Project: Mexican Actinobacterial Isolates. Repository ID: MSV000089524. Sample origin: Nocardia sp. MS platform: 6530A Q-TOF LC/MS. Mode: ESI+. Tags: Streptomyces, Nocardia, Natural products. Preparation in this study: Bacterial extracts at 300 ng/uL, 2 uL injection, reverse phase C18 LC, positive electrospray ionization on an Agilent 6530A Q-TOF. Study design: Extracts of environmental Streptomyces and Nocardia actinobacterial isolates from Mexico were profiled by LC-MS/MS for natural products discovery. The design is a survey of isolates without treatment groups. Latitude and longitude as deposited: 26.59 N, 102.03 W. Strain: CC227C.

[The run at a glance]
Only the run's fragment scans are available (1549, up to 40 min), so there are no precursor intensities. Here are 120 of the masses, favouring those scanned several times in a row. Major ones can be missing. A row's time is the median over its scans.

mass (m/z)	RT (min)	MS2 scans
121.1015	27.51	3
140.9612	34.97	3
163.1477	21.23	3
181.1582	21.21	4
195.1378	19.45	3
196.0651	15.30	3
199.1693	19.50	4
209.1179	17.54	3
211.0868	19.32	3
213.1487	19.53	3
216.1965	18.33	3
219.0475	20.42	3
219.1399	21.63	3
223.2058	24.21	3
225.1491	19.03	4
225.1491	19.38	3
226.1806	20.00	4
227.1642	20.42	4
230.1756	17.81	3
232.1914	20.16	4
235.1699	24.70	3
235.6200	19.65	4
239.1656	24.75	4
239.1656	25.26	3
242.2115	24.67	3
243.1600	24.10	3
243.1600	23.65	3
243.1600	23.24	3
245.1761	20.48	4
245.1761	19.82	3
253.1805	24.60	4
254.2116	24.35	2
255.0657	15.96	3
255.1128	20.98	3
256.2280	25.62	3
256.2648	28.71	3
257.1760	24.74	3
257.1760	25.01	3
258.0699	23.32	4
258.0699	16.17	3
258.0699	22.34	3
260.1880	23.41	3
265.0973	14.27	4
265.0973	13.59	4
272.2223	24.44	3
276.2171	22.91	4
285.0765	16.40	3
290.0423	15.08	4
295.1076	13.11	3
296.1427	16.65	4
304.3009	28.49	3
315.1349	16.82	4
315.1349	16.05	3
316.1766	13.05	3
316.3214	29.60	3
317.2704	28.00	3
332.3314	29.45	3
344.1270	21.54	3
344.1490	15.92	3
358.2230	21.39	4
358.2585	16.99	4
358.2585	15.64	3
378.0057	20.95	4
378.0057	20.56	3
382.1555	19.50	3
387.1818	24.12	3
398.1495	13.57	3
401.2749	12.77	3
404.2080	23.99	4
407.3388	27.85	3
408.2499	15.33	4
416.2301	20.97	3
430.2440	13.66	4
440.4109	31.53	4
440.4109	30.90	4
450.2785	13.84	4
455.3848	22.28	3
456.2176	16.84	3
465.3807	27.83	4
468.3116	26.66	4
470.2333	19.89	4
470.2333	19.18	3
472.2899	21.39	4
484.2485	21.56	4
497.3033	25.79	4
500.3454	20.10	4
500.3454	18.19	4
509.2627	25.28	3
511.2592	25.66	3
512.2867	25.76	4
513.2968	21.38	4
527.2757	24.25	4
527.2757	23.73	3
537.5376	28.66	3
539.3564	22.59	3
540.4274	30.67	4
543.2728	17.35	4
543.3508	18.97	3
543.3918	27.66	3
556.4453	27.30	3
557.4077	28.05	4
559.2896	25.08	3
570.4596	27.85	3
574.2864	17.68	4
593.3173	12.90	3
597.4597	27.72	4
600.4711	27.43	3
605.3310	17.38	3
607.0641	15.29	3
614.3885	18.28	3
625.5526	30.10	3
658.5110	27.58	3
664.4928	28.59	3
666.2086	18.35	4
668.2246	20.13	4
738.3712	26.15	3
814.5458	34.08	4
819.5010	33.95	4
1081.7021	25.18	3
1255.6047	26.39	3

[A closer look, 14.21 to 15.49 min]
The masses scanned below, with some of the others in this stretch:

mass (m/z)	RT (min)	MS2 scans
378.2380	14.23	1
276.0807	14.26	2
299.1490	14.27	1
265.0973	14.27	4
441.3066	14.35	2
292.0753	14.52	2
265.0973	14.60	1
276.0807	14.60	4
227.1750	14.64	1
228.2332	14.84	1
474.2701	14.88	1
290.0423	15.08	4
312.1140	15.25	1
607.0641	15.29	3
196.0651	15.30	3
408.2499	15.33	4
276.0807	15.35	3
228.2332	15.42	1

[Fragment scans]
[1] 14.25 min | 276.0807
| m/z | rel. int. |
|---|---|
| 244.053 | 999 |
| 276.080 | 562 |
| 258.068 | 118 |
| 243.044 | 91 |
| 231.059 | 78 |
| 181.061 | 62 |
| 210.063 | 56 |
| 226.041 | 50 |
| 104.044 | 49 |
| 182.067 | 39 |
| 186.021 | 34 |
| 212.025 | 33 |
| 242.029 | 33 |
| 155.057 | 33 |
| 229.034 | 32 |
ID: The precursor loses H2O (water) to 258.068, CH4O (methanol) to 244.053. Formula C13H13N3O2S, ion [M+H]+. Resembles Collismycin A (S(C)c1c(OC)cc(-c2ccccn2)nc1C=NO) but not peak for peak; possibly an isomer.

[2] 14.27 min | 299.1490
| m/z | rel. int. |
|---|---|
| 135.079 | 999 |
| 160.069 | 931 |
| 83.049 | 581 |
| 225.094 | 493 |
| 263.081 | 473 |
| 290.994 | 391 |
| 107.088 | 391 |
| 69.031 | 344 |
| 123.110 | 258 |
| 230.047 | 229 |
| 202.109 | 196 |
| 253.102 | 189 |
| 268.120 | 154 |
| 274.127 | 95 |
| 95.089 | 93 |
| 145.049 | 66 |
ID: Tentative composition C15H23O6+. This scan alone may not settle the call. Some main peaks are unassigned, so the spectrum may be mixed.

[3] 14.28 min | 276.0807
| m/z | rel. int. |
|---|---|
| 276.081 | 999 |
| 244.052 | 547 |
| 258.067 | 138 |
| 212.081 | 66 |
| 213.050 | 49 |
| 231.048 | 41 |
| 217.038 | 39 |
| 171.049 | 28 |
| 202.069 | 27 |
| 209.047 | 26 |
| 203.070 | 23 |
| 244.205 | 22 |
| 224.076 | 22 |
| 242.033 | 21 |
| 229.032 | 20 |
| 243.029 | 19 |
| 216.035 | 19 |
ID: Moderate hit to Collismycin A, COc1cc(-c2ccccn2)nc(C=NO)c1SC; C13H13N3O2S as [M+H]+. The formula is firmer than the structure.

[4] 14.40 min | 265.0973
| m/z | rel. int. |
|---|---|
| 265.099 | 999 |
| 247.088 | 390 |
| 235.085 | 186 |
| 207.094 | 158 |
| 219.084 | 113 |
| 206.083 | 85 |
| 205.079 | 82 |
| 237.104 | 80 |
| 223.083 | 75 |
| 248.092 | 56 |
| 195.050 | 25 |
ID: Fragments: 247.088 C16H11N2O+, 237.104 C15H13N2O+, 235.085 C15H11N2O+. Ion C16H13N2O2+, likely [M+H]+ of C16H12N2O2; structure open.
Structure candidates for C16H12N2O2 [M+H]+, most likely first:
  [2-(9H-pyrido[3,4-b]indol-1-yl)furan-3-yl]methanol, OCc1ccoc1-c1nccc2c1[nH]c1ccccc12 0.21
  Perlolyrine, OCc1ccc(-c2nccc3c2[nH]c2ccccc23)o1 0.21
  OCc1ccc(-c2nccc3[nH]c4ccccc4c23)o1 0.06
  not listed 0.52

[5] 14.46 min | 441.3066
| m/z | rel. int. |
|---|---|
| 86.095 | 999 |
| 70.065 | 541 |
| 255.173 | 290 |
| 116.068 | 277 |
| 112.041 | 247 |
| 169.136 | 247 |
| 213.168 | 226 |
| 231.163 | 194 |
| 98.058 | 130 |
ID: Fragments with one fitting formula: 86.095 C5H12N+, 70.065 C4H8N+.

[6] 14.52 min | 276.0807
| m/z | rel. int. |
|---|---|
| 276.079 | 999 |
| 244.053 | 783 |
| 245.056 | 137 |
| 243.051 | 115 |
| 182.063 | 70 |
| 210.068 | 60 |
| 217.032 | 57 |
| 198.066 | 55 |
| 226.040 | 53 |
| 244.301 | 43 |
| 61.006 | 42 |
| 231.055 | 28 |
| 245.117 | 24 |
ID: Neutral losses: CH4O to 244.053. Likely Collismycin A, COc1cc(-c2ccccn2)nc(C=NO)c1SC or a close isomer (C13H13N3O2S, [M+H]+).
Structure candidates for C13H13N3O2S [M+H]+, most likely first:
  Collismycin A, COc1cc(-c2ccccn2)nc(C=NO)c1SC 0.37
  not listed 0.63

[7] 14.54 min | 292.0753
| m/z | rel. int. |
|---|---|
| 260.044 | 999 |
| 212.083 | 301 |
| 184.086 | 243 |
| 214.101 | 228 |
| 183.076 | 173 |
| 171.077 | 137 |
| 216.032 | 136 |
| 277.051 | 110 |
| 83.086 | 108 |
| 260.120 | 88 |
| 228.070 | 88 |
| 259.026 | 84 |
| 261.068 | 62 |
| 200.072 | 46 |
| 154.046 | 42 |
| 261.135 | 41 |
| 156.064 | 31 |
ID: Fragment formulas: 184.086 C11H10N3+, 183.076 C8H11N2O3+, 171.077 C7H11N2O3+. Composition C13H14N3O3S+; not identified further. Some main peaks are unassigned, so the spectrum may be mixed.

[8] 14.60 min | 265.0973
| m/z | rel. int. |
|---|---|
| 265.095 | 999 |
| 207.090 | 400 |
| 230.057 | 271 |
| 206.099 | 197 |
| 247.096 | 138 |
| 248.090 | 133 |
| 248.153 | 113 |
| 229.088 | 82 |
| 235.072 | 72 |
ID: Composition C16H13N2O2+; not identified further. This scan alone may not settle the call.

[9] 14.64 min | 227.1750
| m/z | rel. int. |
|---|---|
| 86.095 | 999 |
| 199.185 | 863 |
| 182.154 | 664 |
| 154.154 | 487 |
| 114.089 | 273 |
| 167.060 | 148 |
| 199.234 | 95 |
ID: Neutral losses: CH3NO to 182.154. Fragments with one fitting formula: 86.095 C5H12N+.

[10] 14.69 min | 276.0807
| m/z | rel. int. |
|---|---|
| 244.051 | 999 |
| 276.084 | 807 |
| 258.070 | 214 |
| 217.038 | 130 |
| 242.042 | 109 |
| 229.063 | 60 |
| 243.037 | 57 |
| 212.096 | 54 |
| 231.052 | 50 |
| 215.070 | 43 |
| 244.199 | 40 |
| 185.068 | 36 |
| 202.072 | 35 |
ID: Neutral losses: H2O to 258.070, CH4O to 244.051. Ranked ion formulas (unconfirmed): C13H14N3O2S+, score 0.41. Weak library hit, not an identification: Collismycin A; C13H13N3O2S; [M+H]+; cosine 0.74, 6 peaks.

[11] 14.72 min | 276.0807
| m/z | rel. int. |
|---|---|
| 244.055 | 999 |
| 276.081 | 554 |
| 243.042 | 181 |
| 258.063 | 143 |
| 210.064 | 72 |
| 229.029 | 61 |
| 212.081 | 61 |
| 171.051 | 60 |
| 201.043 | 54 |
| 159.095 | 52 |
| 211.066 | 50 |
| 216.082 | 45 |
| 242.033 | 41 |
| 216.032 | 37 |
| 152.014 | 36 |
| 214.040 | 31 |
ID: Neutral losses: CH4O to 244.055. Tentatively Collismycin A, COc1cc(-c2ccccn2)nc(C=NO)c1SC or a related isomer (C13H13N3O2S, [M+H]+). This scan alone may not settle the call.
Structure candidates for C13H13N3O2S [M+H]+, most likely first:
  Collismycin A, COc1cc(-c2ccccn2)nc(C=NO)c1SC 0.34
  not listed 0.66

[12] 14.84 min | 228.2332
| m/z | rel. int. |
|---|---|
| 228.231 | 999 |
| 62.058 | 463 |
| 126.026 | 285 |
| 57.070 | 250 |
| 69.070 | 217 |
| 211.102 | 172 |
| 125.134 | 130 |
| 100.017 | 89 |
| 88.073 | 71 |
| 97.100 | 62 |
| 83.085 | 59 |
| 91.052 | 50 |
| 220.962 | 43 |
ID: Composition C14H30NO+; not identified further. This scan alone may not settle the call.

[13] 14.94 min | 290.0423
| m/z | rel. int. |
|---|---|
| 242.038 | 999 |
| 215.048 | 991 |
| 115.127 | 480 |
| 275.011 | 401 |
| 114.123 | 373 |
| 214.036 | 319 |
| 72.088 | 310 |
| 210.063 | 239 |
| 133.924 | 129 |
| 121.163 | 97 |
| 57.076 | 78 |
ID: Neutral losses: CH4S to 242.038. Assigned ions: 242.038 C12H8N3OS+, 210.063 C12H8N3O+. Tentative composition C13H12N3OS2+. Some main peaks are unassigned, so the spectrum may be mixed.

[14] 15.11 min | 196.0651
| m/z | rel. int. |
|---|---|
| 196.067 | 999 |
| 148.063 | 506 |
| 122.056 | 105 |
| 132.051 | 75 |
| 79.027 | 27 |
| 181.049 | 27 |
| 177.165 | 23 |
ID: Neutral losses: CH4S to 148.063. Ion C7H10N5S+, likely [M+H]+ of C7H9N5S; structure open. This scan alone may not settle the call.
Structure candidates for C7H9N5S [M+H]+, most likely first:
  N-methyl-2-methylsulfanyl-7H-purin-6-amine, CNc1nc(SC)nc2nc[nH]c12 0.33
  not listed 0.67

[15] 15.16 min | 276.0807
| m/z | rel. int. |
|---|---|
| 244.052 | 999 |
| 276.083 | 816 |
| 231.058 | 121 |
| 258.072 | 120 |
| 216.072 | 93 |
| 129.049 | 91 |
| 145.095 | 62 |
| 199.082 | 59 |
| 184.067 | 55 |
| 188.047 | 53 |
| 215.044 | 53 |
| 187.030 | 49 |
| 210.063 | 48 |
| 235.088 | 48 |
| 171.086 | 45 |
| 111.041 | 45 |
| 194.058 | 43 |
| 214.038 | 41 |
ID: Neutral losses: CH4O to 244.052, CH3NO to 231.058. Tentatively Collismycin A, COc1cc(-c2ccccn2)nc(C=NO)c1SC or a related isomer (C13H13N3O2S, [M+H]+).
Structure candidates for C13H13N3O2S [M+H]+, most likely first:
  Collismycin A, COc1cc(-c2ccccn2)nc(C=NO)c1SC 0.33
  not listed 0.67

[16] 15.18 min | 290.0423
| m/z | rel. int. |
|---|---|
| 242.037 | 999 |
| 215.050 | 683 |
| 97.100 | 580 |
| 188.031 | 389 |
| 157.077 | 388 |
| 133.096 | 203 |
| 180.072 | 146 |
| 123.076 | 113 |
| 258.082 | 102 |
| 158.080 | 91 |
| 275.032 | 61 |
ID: Neutral losses: CH4S to 242.037.

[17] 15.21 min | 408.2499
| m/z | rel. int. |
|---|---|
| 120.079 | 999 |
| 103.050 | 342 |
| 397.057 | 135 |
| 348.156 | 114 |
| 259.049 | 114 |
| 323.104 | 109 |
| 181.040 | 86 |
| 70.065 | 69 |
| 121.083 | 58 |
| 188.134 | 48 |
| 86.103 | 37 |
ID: Tentative composition C21H34N3O5+.

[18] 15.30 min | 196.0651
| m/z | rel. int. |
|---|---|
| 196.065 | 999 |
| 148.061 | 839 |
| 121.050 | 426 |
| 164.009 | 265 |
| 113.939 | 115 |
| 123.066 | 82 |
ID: Ion C7H10N5S+, likely [M+H]+ of C7H9N5S; structure open.
Structure candidates for C7H9N5S [M+H]+, most likely first:
  N-methyl-2-methylsulfanyl-7H-purin-6-amine, CNc1nc(SC)nc2nc[nH]c12 0.37
  not listed 0.63

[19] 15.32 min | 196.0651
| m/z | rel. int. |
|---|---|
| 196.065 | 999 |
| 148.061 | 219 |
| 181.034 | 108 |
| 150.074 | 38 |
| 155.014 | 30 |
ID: Neutral losses: CH4S to 148.061. Tentative composition C7H10N5S+.
Structure candidates for C7H9N5S [M+H]+, most likely first:
  9-methyl-6-methylsulfanylpurin-2-amine, CSc1nc(N)nc2c1ncn2C 0.10
  not listed 0.90

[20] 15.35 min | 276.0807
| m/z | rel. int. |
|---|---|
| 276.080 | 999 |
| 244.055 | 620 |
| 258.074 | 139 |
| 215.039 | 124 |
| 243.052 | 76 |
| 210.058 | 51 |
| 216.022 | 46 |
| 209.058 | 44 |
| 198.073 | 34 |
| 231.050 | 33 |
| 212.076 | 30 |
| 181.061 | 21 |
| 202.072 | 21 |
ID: Neutral losses: CH4O to 244.055. [M+H]+ of C13H13N3O2S, probably Collismycin A, COc1cc(-c2ccccn2)nc(C=NO)c1SC.
Structure candidates for C13H13N3O2S [M+H]+, most likely first:
  Collismycin A, COc1cc(-c2ccccn2)nc(C=NO)c1SC 0.81
  not listed 0.19

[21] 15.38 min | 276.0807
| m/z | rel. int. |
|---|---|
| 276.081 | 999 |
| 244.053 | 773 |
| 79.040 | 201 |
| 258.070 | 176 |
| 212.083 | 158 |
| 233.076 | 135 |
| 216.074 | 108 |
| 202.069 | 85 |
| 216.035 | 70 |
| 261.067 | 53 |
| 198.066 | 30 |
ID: Neutral losses: H2O to 258.070, CH4O to 244.053. Assigned ions: 258.070 C13H12N3OS+, 244.053 C12H10N3OS+. [M+H]+ of C13H13N3O2S; best candidate, uncertain: Collismycin A, COc1cc(-c2ccccn2)nc(C=NO)c1SC.
Structure candidates for C13H13N3O2S [M+H]+, most likely first:
  Collismycin A, COc1cc(-c2ccccn2)nc(C=NO)c1SC 0.65
  not listed 0.35

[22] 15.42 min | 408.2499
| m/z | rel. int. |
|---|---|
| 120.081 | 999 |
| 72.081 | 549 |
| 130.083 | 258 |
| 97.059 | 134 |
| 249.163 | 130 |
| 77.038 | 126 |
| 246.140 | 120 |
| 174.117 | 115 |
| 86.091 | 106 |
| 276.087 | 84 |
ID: Tentative composition C21H34N3O5+.
Structure candidates for C21H33N3O5 [M+H]+, most likely first:
  CCC(C)C(NC(=O)C(NC(=O)C(O)C(N)Cc1ccccc1)C(C)C)C(=O)O 0.26
  not listed 0.74

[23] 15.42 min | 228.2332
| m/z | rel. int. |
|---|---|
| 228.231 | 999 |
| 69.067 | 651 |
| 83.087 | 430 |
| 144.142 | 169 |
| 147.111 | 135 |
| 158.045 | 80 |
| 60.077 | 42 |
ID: Tentative composition C14H30NO+. This scan alone may not settle the call.

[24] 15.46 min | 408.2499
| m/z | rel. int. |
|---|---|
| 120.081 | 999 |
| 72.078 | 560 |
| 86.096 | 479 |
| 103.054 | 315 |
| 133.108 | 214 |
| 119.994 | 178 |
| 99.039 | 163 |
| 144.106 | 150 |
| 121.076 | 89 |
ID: Assigned product ions: 120.081 C8H10N+, 119.994 C2H2NO5+, 103.054 C8H7+, 86.096 C5H12N+. Ion C21H34N3O5+, likely [M+H]+ of C21H33N3O5; structure open.
Structure candidates for C21H33N3O5 [M+H]+, most likely first:
  CCC(C)C(NC(=O)C(NC(=O)C(O)C(N)Cc1ccccc1)C(C)C)C(=O)O 0.16
  CC(C)CC(NC(=O)C(O)C(N)Cc1ccccc1)C(=O)NC(C(=O)O)C(C)C (in silico) 0.14
  not listed 0.70

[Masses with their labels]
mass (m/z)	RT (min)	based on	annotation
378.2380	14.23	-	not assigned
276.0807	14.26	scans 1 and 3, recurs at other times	tentatively Collismycin A or an isomer, C13H13N3O2S [M+H]+ (perhaps background, or a peak's tail)
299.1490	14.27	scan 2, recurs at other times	tentatively C15H23O6+ (the spectrum may be mixed) (perhaps background, or a peak's tail)
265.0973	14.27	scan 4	probably C16H12N2O2 [M+H]+
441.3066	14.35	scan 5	not assigned
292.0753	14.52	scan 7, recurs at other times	probably C13H14N3O3S+ (the spectrum may be mixed) (perhaps background, or a peak's tail)
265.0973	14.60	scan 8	probably C16H13N2O2+
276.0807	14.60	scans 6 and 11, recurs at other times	likely Collismycin A or an isomer, C13H13N3O2S [M+H]+ (perhaps background, or a peak's tail)
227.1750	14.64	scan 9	not assigned
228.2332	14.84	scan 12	probably C14H30NO+
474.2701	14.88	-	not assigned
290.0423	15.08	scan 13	tentatively C13H12N3OS2+ (the spectrum may be mixed)
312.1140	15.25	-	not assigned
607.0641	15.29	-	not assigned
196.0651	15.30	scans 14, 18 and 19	probably C7H9N5S [M+H]+
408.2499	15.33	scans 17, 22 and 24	probably C21H33N3O5 [M+H]+
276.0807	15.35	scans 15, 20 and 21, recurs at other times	likely Collismycin A, C13H13N3O2S [M+H]+ (perhaps background, or a peak's tail)
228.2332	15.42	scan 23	tentatively C14H30NO+